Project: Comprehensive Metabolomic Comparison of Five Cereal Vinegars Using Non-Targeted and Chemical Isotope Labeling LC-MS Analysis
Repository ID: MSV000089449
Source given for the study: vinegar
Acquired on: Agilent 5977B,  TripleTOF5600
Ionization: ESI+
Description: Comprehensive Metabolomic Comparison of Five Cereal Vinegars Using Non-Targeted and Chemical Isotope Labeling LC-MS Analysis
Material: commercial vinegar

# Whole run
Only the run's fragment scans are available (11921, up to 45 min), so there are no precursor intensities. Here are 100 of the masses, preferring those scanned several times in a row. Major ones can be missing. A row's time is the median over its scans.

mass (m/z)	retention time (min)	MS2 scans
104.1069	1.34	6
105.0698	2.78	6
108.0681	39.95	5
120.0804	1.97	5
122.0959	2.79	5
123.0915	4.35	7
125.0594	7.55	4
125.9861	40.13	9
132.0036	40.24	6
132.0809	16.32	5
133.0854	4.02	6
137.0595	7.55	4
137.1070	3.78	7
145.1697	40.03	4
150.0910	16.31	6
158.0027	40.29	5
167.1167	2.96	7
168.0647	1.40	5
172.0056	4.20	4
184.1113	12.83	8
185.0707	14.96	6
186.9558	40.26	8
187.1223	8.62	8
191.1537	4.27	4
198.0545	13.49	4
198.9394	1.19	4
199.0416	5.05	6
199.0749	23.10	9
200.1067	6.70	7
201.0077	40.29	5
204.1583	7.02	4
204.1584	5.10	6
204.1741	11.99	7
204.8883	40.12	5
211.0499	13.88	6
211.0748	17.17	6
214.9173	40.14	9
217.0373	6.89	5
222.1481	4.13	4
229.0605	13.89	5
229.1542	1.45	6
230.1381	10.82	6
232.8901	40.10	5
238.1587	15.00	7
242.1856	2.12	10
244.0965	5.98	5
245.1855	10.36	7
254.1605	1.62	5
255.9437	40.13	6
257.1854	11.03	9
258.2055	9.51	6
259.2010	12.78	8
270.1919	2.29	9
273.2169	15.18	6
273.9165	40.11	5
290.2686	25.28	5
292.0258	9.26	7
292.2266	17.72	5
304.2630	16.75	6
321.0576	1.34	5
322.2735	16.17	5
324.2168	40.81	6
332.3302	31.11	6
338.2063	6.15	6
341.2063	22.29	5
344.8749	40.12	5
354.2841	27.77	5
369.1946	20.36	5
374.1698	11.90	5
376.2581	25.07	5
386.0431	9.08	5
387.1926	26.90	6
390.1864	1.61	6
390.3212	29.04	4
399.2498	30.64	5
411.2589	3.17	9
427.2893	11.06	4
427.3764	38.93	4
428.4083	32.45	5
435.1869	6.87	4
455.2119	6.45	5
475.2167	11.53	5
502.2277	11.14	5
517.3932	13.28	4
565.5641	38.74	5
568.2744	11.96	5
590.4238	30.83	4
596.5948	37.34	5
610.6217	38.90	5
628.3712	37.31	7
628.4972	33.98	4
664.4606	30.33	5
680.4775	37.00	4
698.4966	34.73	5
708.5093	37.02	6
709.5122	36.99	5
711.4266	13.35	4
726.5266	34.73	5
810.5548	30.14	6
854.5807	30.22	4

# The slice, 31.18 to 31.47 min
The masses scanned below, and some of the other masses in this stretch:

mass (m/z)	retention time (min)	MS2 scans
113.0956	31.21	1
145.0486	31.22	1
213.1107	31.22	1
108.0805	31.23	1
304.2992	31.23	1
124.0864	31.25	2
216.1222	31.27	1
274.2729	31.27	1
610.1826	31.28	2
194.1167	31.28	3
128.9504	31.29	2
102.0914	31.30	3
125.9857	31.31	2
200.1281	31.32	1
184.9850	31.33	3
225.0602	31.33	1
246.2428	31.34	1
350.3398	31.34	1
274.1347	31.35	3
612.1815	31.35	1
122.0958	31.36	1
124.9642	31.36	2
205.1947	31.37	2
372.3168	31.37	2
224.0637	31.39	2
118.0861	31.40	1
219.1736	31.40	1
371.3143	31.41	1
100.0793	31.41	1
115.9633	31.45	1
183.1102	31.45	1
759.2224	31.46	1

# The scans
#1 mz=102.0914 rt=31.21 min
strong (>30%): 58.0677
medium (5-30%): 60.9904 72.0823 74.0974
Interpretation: Best ion formula, uncertain: C5H12NO+. This spectrum alone may not be enough to confirm it. Much of the strong signal is not assigned to this ion.

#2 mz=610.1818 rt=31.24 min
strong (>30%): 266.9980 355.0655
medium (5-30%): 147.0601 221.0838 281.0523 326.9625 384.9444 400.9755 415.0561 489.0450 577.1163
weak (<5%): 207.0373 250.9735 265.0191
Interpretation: Likely siloxane background ion.

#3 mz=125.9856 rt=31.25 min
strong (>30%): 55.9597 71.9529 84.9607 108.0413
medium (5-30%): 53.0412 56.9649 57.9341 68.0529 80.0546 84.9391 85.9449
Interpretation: Likely inorganic or metal-containing ion.

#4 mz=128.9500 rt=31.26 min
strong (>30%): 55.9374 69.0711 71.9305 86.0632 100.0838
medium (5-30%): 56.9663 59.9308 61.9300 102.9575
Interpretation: Likely inorganic or metal-containing ion.

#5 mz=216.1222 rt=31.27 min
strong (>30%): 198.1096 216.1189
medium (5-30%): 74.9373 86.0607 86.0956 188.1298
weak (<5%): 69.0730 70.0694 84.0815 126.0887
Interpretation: Small ions: 86.0956 C5H12N+, 86.0607 C4H8NO+. Often a marker: 86.0956 (leucine or isoleucine immonium); isomers are possible. Formula: undetermined. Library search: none.

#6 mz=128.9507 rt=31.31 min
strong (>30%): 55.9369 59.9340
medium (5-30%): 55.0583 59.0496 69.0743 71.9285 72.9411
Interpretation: Likely inorganic or metal-containing ion.

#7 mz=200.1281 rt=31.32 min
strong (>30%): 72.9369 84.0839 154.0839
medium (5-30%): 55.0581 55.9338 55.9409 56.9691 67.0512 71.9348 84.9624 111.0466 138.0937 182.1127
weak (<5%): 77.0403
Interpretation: Best ion formula, uncertain: C10H18NO3+. A better scan would help confirm this. Much of the strong signal is not assigned to this ion.

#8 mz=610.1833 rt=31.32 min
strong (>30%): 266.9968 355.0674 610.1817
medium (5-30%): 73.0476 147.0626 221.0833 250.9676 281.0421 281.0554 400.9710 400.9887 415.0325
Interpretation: Likely siloxane background ion.

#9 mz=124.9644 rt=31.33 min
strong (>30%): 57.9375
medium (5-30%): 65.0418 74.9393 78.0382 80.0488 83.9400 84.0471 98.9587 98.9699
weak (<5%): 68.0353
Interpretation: Likely inorganic or metal-containing ion.

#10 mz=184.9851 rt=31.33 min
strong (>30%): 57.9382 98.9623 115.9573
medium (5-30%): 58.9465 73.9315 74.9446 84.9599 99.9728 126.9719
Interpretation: Likely inorganic or metal-containing ion.

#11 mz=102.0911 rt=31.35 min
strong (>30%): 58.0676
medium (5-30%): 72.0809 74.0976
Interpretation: Best ion formula, uncertain: C5H12NO+. This spectrum alone may not be enough to confirm it. Much of the strong signal is not assigned to this ion.

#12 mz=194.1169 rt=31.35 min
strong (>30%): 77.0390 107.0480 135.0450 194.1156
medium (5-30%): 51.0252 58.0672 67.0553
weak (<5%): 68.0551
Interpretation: Ion formula C11H16NO2+; adduct and structure open. A better scan would help confirm this.
Annotated peaks:
m/z 194.1156 precursor
m/z 135.0450 C8H7O2+ loss of C3H9N
m/z 77.0390 C6H5+
m/z 67.0553 C5H7+
Chance of each structure for C11H16NO2 [M]+:
0.22 (4-carboxyphenyl)methyl-trimethylazanium, C[N+](C)(C)Cc1ccc(C(=O)O)cc1
0.04 C[N+](C)(C)CC(=O)c1ccc(O)cc1 (in silico)
0.74 something else

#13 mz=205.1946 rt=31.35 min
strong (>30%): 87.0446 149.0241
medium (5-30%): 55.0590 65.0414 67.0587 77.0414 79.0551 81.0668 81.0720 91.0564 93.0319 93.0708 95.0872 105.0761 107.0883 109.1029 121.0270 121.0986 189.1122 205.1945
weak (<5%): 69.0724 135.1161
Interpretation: Best ion formula, uncertain: C15H25+. This spectrum alone may not be enough to confirm it. Much of the strong signal is not assigned to this ion.

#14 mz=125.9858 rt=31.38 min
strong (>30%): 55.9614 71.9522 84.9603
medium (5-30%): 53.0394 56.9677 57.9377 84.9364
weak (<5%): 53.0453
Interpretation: Likely inorganic or metal-containing ion.

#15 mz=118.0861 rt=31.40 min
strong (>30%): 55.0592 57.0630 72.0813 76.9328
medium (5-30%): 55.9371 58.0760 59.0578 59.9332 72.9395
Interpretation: Ion formula C5H12NO2+; adduct and structure open. Much of the strong signal is not assigned to this ion.

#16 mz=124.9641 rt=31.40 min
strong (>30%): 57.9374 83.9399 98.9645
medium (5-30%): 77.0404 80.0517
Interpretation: Likely inorganic or metal-containing ion.

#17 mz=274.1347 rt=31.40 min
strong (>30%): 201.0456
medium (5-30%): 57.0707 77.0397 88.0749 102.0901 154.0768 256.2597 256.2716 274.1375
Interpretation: Tentative formulas, best first: C17H21ClN+, score 0.79; C18H16N3+, score 0.09. If right, neutral C17H20ClN, [M+H]+. Under C17H21ClN+: fragment formulas: 201.0456 C13H10Cl+, 77.0397 C6H5+, 57.0707 C4H9+. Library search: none.

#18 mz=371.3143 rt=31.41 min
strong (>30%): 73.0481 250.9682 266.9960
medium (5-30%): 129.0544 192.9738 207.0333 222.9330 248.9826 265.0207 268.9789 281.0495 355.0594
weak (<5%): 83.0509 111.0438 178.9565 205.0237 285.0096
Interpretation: Likely siloxane background ion.

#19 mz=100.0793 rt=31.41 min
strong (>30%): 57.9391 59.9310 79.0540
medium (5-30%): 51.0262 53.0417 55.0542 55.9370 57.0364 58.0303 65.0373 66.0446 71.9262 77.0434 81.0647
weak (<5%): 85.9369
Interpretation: Formula: undetermined. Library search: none.

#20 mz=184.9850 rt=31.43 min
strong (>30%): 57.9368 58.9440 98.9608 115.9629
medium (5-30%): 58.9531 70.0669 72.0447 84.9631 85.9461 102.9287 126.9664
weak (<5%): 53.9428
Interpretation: Likely inorganic or metal-containing ion.

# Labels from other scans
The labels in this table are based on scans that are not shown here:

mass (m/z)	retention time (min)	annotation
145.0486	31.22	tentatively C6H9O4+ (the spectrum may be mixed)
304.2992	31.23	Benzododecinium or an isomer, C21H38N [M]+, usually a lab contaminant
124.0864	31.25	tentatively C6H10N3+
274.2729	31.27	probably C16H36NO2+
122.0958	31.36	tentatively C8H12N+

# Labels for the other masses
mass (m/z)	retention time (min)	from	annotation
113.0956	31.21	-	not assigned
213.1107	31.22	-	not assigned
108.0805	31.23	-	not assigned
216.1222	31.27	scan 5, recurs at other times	not assigned (perhaps background, or a peak's tail)
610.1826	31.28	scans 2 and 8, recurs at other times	probably a siloxane background ion (perhaps background, or a peak's tail)
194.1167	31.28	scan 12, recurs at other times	probably C11H16NO2+ (perhaps background, or a peak's tail)
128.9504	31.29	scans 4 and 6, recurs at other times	probably an inorganic or metal-containing ion (perhaps background, or a peak's tail)
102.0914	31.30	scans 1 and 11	tentatively C5H12NO+ (the spectrum may be mixed)
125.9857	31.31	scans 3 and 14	probably an inorganic or metal-containing ion
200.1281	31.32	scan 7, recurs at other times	tentatively C10H18NO3+ (the spectrum may be mixed) (perhaps background, or a peak's tail)
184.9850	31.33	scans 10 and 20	probably an inorganic or metal-containing ion
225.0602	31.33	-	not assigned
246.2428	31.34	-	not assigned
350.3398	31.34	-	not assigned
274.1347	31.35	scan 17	not assigned
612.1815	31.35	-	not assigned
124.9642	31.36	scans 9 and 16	probably an inorganic or metal-containing ion
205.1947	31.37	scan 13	tentatively C15H25+ (the spectrum may be mixed)
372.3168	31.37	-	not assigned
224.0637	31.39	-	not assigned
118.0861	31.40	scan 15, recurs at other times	probably C5H12NO2+ (the spectrum may be mixed) (perhaps background, or a peak's tail)
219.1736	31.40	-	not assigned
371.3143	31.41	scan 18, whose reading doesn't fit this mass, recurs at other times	not assigned (perhaps background, or a peak's tail)
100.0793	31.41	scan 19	not assigned
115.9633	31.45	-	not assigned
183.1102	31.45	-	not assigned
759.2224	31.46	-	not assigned